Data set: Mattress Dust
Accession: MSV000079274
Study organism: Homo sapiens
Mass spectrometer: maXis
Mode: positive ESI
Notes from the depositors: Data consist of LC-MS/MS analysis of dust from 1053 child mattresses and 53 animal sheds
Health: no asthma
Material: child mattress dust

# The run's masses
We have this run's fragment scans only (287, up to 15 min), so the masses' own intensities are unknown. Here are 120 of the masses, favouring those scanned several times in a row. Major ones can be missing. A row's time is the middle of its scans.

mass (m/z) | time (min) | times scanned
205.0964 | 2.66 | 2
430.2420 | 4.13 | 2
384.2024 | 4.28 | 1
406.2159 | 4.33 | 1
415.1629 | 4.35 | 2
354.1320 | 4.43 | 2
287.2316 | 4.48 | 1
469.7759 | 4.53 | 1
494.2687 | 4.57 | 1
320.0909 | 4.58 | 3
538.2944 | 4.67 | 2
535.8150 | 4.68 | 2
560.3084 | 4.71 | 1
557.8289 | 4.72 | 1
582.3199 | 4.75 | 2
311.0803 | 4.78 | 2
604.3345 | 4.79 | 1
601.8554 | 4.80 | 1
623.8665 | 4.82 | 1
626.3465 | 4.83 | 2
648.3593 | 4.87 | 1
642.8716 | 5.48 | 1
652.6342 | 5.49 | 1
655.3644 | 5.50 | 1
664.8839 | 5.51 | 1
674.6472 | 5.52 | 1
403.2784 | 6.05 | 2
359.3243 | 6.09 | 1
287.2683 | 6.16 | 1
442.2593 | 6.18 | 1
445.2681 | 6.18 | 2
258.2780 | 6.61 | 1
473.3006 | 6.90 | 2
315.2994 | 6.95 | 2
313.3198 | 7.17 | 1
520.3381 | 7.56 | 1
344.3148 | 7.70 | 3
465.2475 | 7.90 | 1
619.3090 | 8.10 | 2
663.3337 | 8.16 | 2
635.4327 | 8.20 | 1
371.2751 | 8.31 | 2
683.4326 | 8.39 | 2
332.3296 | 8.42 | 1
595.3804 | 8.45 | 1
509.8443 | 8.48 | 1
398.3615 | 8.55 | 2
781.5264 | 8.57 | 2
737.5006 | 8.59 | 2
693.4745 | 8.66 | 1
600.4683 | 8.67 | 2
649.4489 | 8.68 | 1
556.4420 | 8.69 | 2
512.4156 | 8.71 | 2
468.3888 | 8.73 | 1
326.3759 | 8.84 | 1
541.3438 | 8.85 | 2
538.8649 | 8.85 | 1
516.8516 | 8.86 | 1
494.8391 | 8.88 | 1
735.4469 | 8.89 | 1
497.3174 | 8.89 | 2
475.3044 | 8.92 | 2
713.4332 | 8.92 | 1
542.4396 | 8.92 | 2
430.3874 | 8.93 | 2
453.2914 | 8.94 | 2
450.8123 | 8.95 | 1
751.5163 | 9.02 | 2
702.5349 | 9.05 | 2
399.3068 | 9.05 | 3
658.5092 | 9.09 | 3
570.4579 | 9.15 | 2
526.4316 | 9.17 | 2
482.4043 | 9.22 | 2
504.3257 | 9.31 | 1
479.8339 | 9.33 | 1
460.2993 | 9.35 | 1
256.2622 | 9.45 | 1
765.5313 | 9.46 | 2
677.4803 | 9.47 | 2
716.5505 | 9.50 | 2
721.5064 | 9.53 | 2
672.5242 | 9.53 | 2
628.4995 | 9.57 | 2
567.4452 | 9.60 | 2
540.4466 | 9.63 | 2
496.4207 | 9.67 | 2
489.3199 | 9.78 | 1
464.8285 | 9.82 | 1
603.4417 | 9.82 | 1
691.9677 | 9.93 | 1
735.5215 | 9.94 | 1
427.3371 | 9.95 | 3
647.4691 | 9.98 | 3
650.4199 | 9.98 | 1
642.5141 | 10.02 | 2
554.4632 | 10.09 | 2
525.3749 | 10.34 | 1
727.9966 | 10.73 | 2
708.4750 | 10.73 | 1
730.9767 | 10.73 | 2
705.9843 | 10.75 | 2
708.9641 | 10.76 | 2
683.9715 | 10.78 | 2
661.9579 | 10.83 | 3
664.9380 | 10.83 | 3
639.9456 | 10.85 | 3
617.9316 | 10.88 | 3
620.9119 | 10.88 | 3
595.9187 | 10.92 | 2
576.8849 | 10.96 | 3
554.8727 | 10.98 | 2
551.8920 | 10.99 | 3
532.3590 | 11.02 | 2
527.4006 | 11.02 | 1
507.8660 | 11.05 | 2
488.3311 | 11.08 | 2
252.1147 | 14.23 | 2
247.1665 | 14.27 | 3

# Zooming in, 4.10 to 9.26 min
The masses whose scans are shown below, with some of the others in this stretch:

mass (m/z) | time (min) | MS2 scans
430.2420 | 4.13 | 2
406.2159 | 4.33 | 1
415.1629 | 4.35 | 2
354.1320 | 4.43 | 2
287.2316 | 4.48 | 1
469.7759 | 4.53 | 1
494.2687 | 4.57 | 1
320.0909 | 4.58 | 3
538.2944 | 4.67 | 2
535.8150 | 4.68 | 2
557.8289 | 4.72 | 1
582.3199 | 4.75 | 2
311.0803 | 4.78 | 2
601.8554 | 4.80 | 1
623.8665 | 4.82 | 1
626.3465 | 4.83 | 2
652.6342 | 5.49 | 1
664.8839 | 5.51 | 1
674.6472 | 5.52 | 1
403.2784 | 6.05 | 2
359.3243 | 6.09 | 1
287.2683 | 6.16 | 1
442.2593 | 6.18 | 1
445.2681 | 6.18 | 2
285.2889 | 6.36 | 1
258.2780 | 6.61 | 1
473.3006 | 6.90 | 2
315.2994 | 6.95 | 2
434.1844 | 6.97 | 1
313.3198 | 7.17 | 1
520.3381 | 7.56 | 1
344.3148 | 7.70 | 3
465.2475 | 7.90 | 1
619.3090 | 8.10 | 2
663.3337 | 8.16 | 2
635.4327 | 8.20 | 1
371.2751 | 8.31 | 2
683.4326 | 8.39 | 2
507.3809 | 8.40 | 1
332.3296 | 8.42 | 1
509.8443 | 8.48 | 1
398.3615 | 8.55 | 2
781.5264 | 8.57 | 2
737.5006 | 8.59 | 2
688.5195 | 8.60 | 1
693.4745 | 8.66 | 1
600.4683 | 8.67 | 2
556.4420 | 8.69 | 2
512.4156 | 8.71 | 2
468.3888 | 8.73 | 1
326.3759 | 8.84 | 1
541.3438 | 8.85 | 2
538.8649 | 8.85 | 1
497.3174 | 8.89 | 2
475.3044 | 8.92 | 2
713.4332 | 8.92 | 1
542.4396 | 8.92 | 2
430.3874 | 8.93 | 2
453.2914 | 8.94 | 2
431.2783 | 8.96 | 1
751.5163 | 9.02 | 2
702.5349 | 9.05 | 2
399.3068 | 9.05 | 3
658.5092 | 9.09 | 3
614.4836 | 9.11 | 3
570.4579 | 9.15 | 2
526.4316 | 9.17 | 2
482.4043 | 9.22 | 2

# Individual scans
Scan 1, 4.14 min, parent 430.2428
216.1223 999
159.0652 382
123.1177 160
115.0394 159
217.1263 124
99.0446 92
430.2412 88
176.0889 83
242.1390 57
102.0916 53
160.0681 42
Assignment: Likely COC(=O)CCC(=O)OCCN1C(C)(C)CC(OC(=O)CCC(=O)OC)CC1(C)C (C21H35NO8, [M+H]+). Likely class: Carboxylic acids and derivatives.
Peak formulas, by exact mass: 99.0446 C5H7O2+; 102.0916 C5H12NO+; 115.0394 C5H7O3+; 123.1177 C9H15+; 159.0652 C7H11O4+; 216.1223 C10H18NO4+; 242.1390 C12H20NO4+; 430.2412 C21H36NO8+ precursor
Structure candidates for C21H35NO8 [M+H]+, most likely first: COC(=O)CCC(=O)OCCN1C(C)(C)CC(OC(=O)CCC(=O)OC)CC1(C)C, p=78%; none of these, p=22%

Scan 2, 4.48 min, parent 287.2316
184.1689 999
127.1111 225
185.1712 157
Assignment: Likely carboxymethyl-dimethyl-[3-(octanoylamino)propyl]azanium, CCCCCCCC(=O)NCCC[N+](C)(C)CC(=O)[O-] (C15H30N2O3, [M+H]+).
Peak formulas, by exact mass: 127.1111 C8H15O+; 184.1689 C11H22NO+
Structure candidates for C15H30N2O3 [M+H]+, most likely first: carboxymethyl-dimethyl-[3-(octanoylamino)propyl]azanium, CCCCCCCC(=O)NCCC[N+](C)(C)CC(=O)[O-], p=82%; none of these, p=18%

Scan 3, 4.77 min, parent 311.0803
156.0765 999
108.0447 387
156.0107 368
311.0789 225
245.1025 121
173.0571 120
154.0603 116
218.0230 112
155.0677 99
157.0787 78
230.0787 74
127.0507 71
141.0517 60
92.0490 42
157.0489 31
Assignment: Likely Sulfadimethoxine, COc1cc(NS(=O)(=O)c2ccc(N)cc2)nc(OC)n1 (C12H14N4O4S, [M+H]+). Likely class: Benzene and substituted derivatives.
Peak formulas, by exact mass: 92.0490 C6H6N+; 108.0447 C6H6NO+; 127.0507 C5H7N2O2+; 154.0603 C6H8N3O2+; 156.0107 C6H6NO2S+; 156.0765 C6H10N3O2+; 173.0571 C6H9N2O4+; 218.0230 C6H8N3O4S+; 245.1025 C12H13N4O2+; 311.0789 C12H15N4O4S+ precursor
Structure candidates for C12H14N4O4S [M+H]+, most likely first: Sulfadimethoxine, COc1cc(NS(=O)(=O)c2ccc(N)cc2)nc(OC)n1, p=78%; sulphamoprine, COc1cc(OC)nc(NS(=O)(=O)c2ccc(N)cc2)n1, p=9%; Sulfadoxine, COc1ncnc(NS(=O)(=O)c2ccc(N)cc2)c1OC, p=5%; none of these, p=8%

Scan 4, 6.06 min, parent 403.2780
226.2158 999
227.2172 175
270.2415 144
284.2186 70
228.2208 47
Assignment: Tentative composition C20H39N2O6+. Likely class: Carboxylic acids and derivatives.
Peak formulas, by exact mass: 226.2158 C14H28NO+; 270.2415 C16H32NO2+; 284.2186 C16H30NO3+
Structure candidates for C20H38N2O6 [M+H]+, most likely first: CCCCCCCCCCCC(=O)N(CCO)CCN(CC(=O)O)CC(=O)O, p=28%; CCCCCCCCCCCC(=O)NCCN(CCOCC(=O)O)CC(=O)O, p=10%; none of these, p=62%

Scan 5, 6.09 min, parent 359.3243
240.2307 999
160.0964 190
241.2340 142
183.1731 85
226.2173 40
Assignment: [M]+ of C20H43N2O3; probably CCCCCCCCCCCC(=O)NCCC[N+](C)(C)CC(O)CO or a near isomer. Likely class: Fatty Acyls.
Peak formulas, by exact mass: 160.0964 C7H14NO3+; 183.1731 C12H23O+; 226.2173 C14H28NO+; 240.2307 C15H30NO+

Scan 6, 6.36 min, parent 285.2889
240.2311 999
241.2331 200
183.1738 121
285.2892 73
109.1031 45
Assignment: [M+H]+ of C17H36N2O; probably N-[3-(Dimethylamino)propyl]dodecanamide, CCCCCCCCCCCC(=O)NCCCN(C)C or a near isomer. Likely class: Fatty Acyls.
Peak formulas, by exact mass: 183.1738 C12H23O+; 240.2311 C15H30NO+; 285.2892 C17H37N2O+ precursor

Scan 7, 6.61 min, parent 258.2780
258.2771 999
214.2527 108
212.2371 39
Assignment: The ion is C16H36NO+. Likely class: Organonitrogen compounds.
Peak formulas, by exact mass: 212.2371 C14H30N+; 214.2527 C14H32N+; 258.2771 C16H36NO+ precursor

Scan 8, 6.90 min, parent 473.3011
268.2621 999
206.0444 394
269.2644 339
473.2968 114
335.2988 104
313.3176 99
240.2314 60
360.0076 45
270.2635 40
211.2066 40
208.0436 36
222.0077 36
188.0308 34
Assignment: Likely formula C22H46N2O5S ([M+Na]+, ion C22H46N2NaO5S+).
Peak formulas, by exact mass: 240.2314 C15H30NO+; 268.2621 C17H34NO+; 313.3176 C19H41N2O+; 473.2968 C22H46N2NaO5S+ precursor
Structure candidates for C22H46N2O5S [M+Na]+, most likely first: CCCCCCCCCCCCCC(=O)NCCC[N+](C)(C)CC(O)CS(=O)(=O)[O-], p=38%; none of these, p=62%

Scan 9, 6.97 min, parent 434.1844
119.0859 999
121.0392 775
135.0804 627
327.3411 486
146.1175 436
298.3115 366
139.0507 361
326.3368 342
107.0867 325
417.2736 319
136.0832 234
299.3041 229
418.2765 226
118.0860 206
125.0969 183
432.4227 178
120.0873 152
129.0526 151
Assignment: Low-mass fragments fit 118.0860 C5H12NO2+, 107.0867 C8H11+.

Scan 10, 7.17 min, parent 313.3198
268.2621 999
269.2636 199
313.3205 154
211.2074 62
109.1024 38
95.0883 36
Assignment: [M+H]+ of C19H40N2O; probably N-[3-(dimethylamino)propyl]tetradecanamide, CCCCCCCCCCCCCC(=O)NCCCN(C)C or a near isomer. Likely class: Fatty Acyls.
Peak formulas, by exact mass: 211.2074 C14H27O+; 268.2621 C17H34NO+; 313.3205 C19H41N2O+ precursor

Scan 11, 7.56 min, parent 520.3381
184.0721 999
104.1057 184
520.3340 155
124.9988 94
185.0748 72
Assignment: Likely formula C26H50NO7P ([M+H]+, ion C26H51NO7P+). Likely class: Glycerophospholipids.
Peak formulas, by exact mass: 104.1057 C5H14NO+; 124.9988 C2H6O4P+; 184.0721 C5H15NO4P+; 520.3340 C26H51NO7P+ precursor

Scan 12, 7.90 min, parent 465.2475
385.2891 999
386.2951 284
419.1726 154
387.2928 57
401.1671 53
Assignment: Tentatively CCCCCCCCCCCCOCCOCCOCCOCCOS(=O)(=O)O or a related isomer (C20H42O8S, [M+Na]+).
Peak formulas, by exact mass: 385.2891 C20H42NaO5+

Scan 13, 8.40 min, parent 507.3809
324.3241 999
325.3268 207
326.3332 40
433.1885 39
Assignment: [M+H]+ of C26H54N2O5S; probably CCCCCCCCCCCCCCCCCC(=O)NCCC[N+](C)(C)CC(O)CS(=O)(=O)[O-] or a near isomer. Likely class: Fatty Acyls.
Peak formulas, by exact mass: 324.3241 C21H42NO+

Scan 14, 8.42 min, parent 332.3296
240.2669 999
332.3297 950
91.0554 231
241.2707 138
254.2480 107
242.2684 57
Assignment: Tentatively dodecyl-[(4-ethylphenyl)methyl]-dimethylazanium, CCCCCCCCCCCC[N+](C)(C)Cc1ccc(CC)cc1 or a related isomer (C23H42N, [M]+). This scan alone may not settle the call.
Peak formulas, by exact mass: 91.0554 C7H7+; 240.2669 C16H34N+; 332.3297 C23H42N+ precursor

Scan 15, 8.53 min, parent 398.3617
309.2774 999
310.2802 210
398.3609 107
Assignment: Tentatively CCCCCCCCC=CCCCCCCCC(=O)OCC[N+](C)(C)CCO or a related isomer (C24H48NO3, [M]+). Likely class: Fatty Acyls.
Peak formulas, by exact mass: 309.2774 C20H37O2+; 398.3609 C24H48NO3+ precursor

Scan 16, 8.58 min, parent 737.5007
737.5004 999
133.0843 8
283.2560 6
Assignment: Tentatively CCCCCCCCCCCCOCCOCCOCCOCCOCCOCCOCCOCCOCCOCCOCCOCCO or a related isomer (C36H74O13, [M+Na]+). This scan alone may not settle the call.

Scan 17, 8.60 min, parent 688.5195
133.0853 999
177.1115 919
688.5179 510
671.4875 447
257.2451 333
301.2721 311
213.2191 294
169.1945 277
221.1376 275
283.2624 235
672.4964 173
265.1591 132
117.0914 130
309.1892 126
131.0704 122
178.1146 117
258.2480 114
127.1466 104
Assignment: Tentatively CCCCCCCCCCCCOCCOCCOCCOCCOCCOCCOCCOCCOCCOCCOCCO or a related isomer (C34H70O12, [M+NH4]+). Likely class: Organooxygen compounds.
Peak formulas, by exact mass: 117.0914 C6H13O2+; 127.1466 C9H19+; 131.0704 C6H11O3+; 169.1945 C12H25+; 213.2191 C14H29O+; 257.2451 C16H33O2+; 265.1591 C19H21O+; 283.2624 C18H35O2+; 301.2721 C18H37O3+; 309.1892 C14H29O7+; 671.4875 C34H71O12+; 672.4964 C33H70NO12+; 688.5179 C34H74NO12+ precursor

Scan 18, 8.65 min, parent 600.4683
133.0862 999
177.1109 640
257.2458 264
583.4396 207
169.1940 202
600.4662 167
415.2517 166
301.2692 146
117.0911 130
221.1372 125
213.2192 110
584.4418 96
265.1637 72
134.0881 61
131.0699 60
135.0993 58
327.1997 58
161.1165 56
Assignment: Tentatively Polidocanol, CCCCCCCCCCCCOCCOCCOCCOCCOCCOCCOCCOCCOCCO or a related isomer (C30H62O10, [M+NH4]+). Likely class: Organooxygen compounds.
Peak formulas, by exact mass: 117.0911 C6H13O2+; 131.0699 C6H11O3+; 161.1165 C8H17O3+; 169.1940 C12H25+; 213.2192 C14H29O+; 257.2458 C16H33O2+; 265.1637 C12H25O6+; 327.1997 C14H31O8+; 415.2517 C18H39O10+; 583.4396 C30H63O10+; 600.4662 C30H66NO10+ precursor

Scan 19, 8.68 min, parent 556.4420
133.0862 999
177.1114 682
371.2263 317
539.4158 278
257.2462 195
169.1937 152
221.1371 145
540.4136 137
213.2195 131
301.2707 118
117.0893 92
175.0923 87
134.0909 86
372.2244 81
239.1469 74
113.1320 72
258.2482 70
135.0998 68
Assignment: Tentatively Octaethylene glycol monododecyl ether, CCCCCCCCCCCCOCCOCCOCCOCCOCCOCCOCCOCCO or a related isomer (C28H58O9, [M+NH4]+). Likely class: Organooxygen compounds.
Peak formulas, by exact mass: 113.1320 C8H17+; 117.0893 C6H13O2+; 135.0998 C6H15O3+; 169.1937 C12H25+; 213.2195 C14H29O+; 239.1469 C10H23O6+; 257.2462 C16H33O2+; 301.2707 C18H37O3+; 371.2263 C16H35O9+; 372.2244 C15H34NO9+; 539.4158 C28H59O9+; 540.4136 C27H58NO9+

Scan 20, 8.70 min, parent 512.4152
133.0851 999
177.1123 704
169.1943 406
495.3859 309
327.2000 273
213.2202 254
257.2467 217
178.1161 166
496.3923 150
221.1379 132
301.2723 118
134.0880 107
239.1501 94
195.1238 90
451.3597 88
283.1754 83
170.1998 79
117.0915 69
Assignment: Tentatively Dodecylheptaglycol, CCCCCCCCCCCCOCCOCCOCCOCCOCCOCCOCCO or a related isomer (C26H54O8, [M+NH4]+). Likely class: Organooxygen compounds.
Peak formulas, by exact mass: 117.0915 C6H13O2+; 169.1943 C12H25+; 195.1238 C8H19O5+; 213.2202 C14H29O+; 239.1501 C10H23O6+; 257.2467 C16H33O2+; 283.1754 C12H27O7+; 327.2000 C14H31O8+; 451.3597 C24H51O7+; 495.3859 C26H55O8+

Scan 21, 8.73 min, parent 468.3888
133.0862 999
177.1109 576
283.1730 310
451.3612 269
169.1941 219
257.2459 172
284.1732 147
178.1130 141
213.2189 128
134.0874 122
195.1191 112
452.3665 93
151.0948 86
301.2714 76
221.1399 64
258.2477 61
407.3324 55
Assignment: Tentatively Hexaethylene glycol monododecyl ether, CCCCCCCCCCCCOCCOCCOCCOCCOCCOCCO or a related isomer (C24H50O7, [M+NH4]+). Likely class: Organooxygen compounds.
Peak formulas, by exact mass: 151.0948 C6H15O4+; 169.1941 C12H25+; 213.2189 C14H29O+; 257.2459 C16H33O2+; 283.1730 C12H27O7+; 284.1732 C11H26NO7+; 407.3324 C22H47O6+; 451.3612 C24H51O7+

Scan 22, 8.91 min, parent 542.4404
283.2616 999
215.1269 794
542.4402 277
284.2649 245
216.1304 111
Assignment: Tentative composition C31H60NO6+.
Peak formulas, by exact mass: 215.1269 C11H19O4+; 283.2616 C18H35O2+; 542.4402 C31H60NO6+ precursor
Structure candidates for C31H60NO6 [M]+, most likely first: CCCCCCCCCCCCCCCC(=O)OCC[N+](C)(C)CCOC(=O)CCCCCCCC(=O)O (in silico), p=15%; none of these, p=85%

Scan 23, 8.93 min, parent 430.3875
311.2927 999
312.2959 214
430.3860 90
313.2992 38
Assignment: Tentatively bis(2-hydroxyethyl)-methyl-(2-octadecanoyloxyethyl)azanium, CCCCCCCCCCCCCCCCCC(=O)OCC[N+](C)(CCO)CCO or a related isomer (C25H52NO4, [M]+).
Peak formulas, by exact mass: 311.2927 C20H39O2+; 430.3860 C25H52NO4+ precursor

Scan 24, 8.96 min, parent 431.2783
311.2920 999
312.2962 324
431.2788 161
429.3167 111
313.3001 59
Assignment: Tentative composition C26H39O5+. This scan alone may not settle the call.

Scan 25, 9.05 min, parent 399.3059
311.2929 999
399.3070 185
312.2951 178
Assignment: Tentatively 2-[2-[2-(2-tridecan-7-yloxyethoxy)ethoxy]ethoxy]ethanol, CCCCCCC(CCCCCC)OCCOCCOCCOCCO or a related isomer (C21H44O5, [M+Na]+). Likely class: Organooxygen compounds. Another ion of the same compound would help confirm this.
Peak formulas, by exact mass: 311.2929 C20H39O2+; 399.3070 C21H44NaO5+ precursor

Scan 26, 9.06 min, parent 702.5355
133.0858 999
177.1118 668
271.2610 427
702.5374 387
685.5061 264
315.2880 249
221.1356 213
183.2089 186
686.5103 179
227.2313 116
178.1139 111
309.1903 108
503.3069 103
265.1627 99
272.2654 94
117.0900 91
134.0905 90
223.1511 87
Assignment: Likely formula C35H72O12 ([M+NH4]+, ion C35H76NO12+). Likely class: Organooxygen compounds.
Peak formulas, by exact mass: 117.0900 C6H13O2+; 183.2089 C13H27+; 265.1627 C12H25O6+; 271.2610 C17H35O2+; 309.1903 C14H29O7+; 315.2880 C19H39O3+; 503.3069 C22H47O12+; 685.5061 C35H73O12+; 686.5103 C34H72NO12+; 702.5374 C35H76NO12+ precursor
Structure candidates for C35H72O12 [M+NH4]+, most likely first: CCCCCCCCCCCCCOCCOCCOCCOCCOCCOCCOCCOCCOCCOCCOCCO, p=32%; CC(C)CCCCCCCCCCOCCOCCOCCOCCOCCOCCOCCOCCOCCOCCOCCO, p=4%; none of these, p=64%

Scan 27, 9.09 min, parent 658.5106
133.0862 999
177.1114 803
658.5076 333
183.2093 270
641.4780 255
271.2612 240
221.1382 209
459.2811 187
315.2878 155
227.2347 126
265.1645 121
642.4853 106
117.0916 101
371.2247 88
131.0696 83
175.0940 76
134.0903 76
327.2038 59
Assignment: Tentatively C13-Alcohol-10-ethoxylate, CCCCCCCCCCCCCOCCOCCOCCOCCOCCOCCOCCOCCOCCOCCO or a related isomer (C33H68O11, [M+NH4]+). Likely class: Organooxygen compounds.
Peak formulas, by exact mass: 117.0916 C6H13O2+; 131.0696 C6H11O3+; 183.2093 C13H27+; 227.2347 C15H31O+; 265.1645 C12H25O6+; 271.2612 C17H35O2+; 315.2878 C19H39O3+; 371.2247 C16H35O9+; 459.2811 C20H43O11+; 641.4780 C33H69O11+; 642.4853 C32H68NO11+; 658.5076 C33H72NO11+ precursor
Structure candidates for C33H68O11 [M+NH4]+, most likely first: C13-Alcohol-10-ethoxylate, CCCCCCCCCCCCCOCCOCCOCCOCCOCCOCCOCCOCCOCCOCCO, p=41%; CC(C)CCCCCCCCCCOCCOCCOCCOCCOCCOCCOCCOCCOCCOCCO, p=4%; none of these, p=55%

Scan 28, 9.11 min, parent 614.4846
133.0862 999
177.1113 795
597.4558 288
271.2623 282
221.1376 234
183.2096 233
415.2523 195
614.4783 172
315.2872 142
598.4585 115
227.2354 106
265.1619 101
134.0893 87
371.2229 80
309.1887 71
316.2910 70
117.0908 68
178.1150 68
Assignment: Tentatively CCCCCCCCCCCCCOCCOCCOCCOCCOCCOCCOCCOCCOCCO or a related isomer (C31H64O10, [M+NH4]+). Likely class: Organooxygen compounds.
Peak formulas, by exact mass: 117.0908 C6H13O2+; 183.2096 C13H27+; 227.2354 C15H31O+; 265.1619 C12H25O6+; 271.2623 C17H35O2+; 309.1887 C14H29O7+; 315.2872 C19H39O3+; 371.2229 C16H35O9+; 415.2523 C18H39O10+; 597.4558 C31H65O10+; 614.4783 C31H68NO10+ precursor
Structure candidates for C31H64O10 [M+NH4]+, most likely first: CCCCCCCCCCCCCOCCOCCOCCOCCOCCOCCOCCOCCOCCO, p=37%; CC(C)CCCCCCCCCCOCCOCCOCCOCCOCCOCCOCCOCCOCCO, p=6%; CCCCCCCCCCC(C)COCCOCCOCCOCCOCCOCCOCCOCCOCCO, p=4%; none of these, p=53%

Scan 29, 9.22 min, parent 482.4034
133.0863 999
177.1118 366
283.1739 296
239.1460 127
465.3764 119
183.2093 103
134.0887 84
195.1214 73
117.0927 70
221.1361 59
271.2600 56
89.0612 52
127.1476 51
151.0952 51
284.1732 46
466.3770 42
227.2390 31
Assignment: Likely formula C25H52O7 ([M+NH4]+, ion C25H56NO7+).
Peak formulas, by exact mass: 117.0927 C6H13O2+; 127.1476 C9H19+; 151.0952 C6H15O4+; 183.2093 C13H27+; 195.1214 C8H19O5+; 239.1460 C10H23O6+; 283.1739 C12H27O7+; 284.1732 C11H26NO7+; 465.3764 C25H53O7+
Structure candidates for C25H52O7 [M+NH4]+, most likely first: CCCCCCCCCCCCCOCCOCCOCCOCCOCCOCCO, p=24%; CCCCCCCCCCCC(C)OCCOCCOCCOCCOCCOCCO (in silico), p=8%; none of these, p=68%

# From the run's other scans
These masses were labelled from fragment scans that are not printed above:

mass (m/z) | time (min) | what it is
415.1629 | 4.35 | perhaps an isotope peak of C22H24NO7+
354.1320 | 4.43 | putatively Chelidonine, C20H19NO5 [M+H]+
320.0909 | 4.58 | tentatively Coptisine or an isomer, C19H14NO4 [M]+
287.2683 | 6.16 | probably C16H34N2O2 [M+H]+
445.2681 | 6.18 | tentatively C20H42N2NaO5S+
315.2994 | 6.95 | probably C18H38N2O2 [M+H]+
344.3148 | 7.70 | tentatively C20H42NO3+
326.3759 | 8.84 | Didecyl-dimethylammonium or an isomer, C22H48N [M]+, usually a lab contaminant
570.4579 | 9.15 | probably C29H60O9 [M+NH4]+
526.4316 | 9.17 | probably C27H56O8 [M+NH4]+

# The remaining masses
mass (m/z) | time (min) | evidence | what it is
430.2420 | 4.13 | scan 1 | likely COC(=O)CCC(=O)OCCN1C(C)(C)CC(OC(=O)CCC(=O)OC)CC1(C)C, C21H35NO8 [M+H]+, usually a lab contaminant
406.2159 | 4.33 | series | likely an ethoxylated polymer, one of a series 44.026 Da apart in neutral mass
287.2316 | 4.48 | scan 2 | likely carboxymethyl-dimethyl-[3-(octanoylamino)propyl]azanium, C15H30N2O3 [M+H]+, usually a lab contaminant
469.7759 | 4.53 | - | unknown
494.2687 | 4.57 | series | likely an ethoxylated polymer, one of a series 44.026 Da apart in neutral mass
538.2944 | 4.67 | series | likely an ethoxylated polymer, one of a series 44.026 Da apart in neutral mass
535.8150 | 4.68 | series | likely an ethoxylated polymer, one of a series 44.026 Da apart in neutral mass
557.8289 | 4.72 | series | likely an ethoxylated polymer, one of a series 44.026 Da apart in neutral mass
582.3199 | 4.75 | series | likely an ethoxylated polymer, one of a series 44.026 Da apart in neutral mass
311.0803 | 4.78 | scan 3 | likely Sulfadimethoxine, C12H14N4O4S [M+H]+, often an added standard
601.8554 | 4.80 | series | likely an ethoxylated polymer, one of a series 44.026 Da apart in neutral mass
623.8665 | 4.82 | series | likely an ethoxylated polymer, one of a series 44.026 Da apart in neutral mass
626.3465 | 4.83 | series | likely an ethoxylated polymer, one of a series 44.026 Da apart in neutral mass
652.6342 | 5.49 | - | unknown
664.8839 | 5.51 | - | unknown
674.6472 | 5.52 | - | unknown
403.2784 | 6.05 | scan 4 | tentatively C20H39N2O6+
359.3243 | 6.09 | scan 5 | likely CCCCCCCCCCCC(=O)NCCC[N+](C)(C)CC(O)CO or an isomer, C20H43N2O3 [M]+, usually a lab contaminant
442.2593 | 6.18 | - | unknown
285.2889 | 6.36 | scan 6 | likely N-[3-(Dimethylamino)propyl]dodecanamide or an isomer, C17H36N2O [M+H]+, usually a lab contaminant
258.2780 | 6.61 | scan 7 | C16H36NO+
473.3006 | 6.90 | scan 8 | probably C22H46N2O5S [M+Na]+
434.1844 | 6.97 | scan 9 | unknown
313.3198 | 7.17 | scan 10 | likely N-[3-(dimethylamino)propyl]tetradecanamide or an isomer, C19H40N2O [M+H]+, usually a lab contaminant
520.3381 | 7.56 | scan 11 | probably C26H50NO7P [M+H]+
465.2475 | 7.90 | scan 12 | tentatively CCCCCCCCCCCCOCCOCCOCCOCCOS(=O)(=O)O or an isomer, C20H42O8S [M+Na]+, usually a lab contaminant
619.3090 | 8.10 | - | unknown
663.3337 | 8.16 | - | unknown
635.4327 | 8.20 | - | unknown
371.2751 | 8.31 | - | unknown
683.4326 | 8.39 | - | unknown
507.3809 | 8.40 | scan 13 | likely CCCCCCCCCCCCCCCCCC(=O)NCCC[N+](C)(C)CC(O)CS(=O)(=O)[O-] or an isomer, C26H54N2O5S [M+H]+, usually a lab contaminant
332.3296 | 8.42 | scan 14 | tentatively dodecyl-[(4-ethylphenyl)methyl]-dimethylazanium or an isomer, C23H42N [M]+, usually a lab contaminant
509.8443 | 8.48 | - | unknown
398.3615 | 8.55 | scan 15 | tentatively CCCCCCCCC=CCCCCCCCC(=O)OCC[N+](C)(C)CCO or an isomer, C24H48NO3 [M]+, usually a lab contaminant
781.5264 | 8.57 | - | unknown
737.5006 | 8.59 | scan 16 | tentatively CCCCCCCCCCCCOCCOCCOCCOCCOCCOCCOCCOCCOCCOCCOCCOCCO or an isomer, C36H74O13 [M+Na]+, usually a lab contaminant
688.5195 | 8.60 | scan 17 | tentatively CCCCCCCCCCCCOCCOCCOCCOCCOCCOCCOCCOCCOCCOCCOCCO or an isomer, C34H70O12 [M+NH4]+, usually a lab contaminant
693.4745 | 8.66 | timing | probably [M+Na]+ of the molecule that gives 688.5195 (C34H70O12), usually a lab contaminant
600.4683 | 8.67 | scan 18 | tentatively Polidocanol or an isomer, C30H62O10 [M+NH4]+, usually a lab contaminant
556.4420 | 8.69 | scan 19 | tentatively Octaethylene glycol monododecyl ether or an isomer, C28H58O9 [M+NH4]+, usually a lab contaminant
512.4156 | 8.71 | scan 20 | tentatively Dodecylheptaglycol or an isomer, C26H54O8 [M+NH4]+, usually a lab contaminant
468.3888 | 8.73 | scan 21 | tentatively Hexaethylene glycol monododecyl ether or an isomer, C24H50O7 [M+NH4]+, usually a lab contaminant
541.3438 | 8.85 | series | likely an ethoxylated polymer, one of a series 44.026 Da apart in neutral mass
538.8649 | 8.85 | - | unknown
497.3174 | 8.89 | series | likely an ethoxylated polymer, one of a series 44.026 Da apart in neutral mass
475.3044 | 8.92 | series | likely an ethoxylated polymer, one of a series 44.026 Da apart in neutral mass
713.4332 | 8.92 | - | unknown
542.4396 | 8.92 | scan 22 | tentatively C31H60NO6+
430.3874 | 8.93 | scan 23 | tentatively bis(2-hydroxyethyl)-methyl-(2-octadecanoyloxyethyl)azanium or an isomer, C25H52NO4 [M]+, usually a lab contaminant
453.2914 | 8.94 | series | likely an ethoxylated polymer, one of a series 44.026 Da apart in neutral mass
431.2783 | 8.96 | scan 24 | tentatively C26H39O5+, in a PEG-type series, so probably a contaminant
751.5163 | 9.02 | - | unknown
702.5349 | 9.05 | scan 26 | probably C35H72O12 [M+NH4]+
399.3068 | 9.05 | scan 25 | tentatively 2-[2-[2-(2-tridecan-7-yloxyethoxy)ethoxy]ethoxy]ethanol or an isomer, C21H44O5 [M+Na]+, usually a lab contaminant
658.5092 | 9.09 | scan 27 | tentatively C13-Alcohol-10-ethoxylate or an isomer, C33H68O11 [M+NH4]+, usually a lab contaminant
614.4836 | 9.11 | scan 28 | tentatively CCCCCCCCCCCCCOCCOCCOCCOCCOCCOCCOCCOCCOCCO or an isomer, C31H64O10 [M+NH4]+, usually a lab contaminant
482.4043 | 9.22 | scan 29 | probably C25H52O7 [M+NH4]+

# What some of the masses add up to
- At 8.60 min, 2 masses probably come from one molecule, tentatively CCCCCCCCCCCCOCCOCCOCCOCCOCCOCCOCCOCCOCCOCCOCCO or an isomer (C34H70O12), usually a lab contaminant: 688.5195 [M+NH4]+ and 693.4745 [M+Na]+.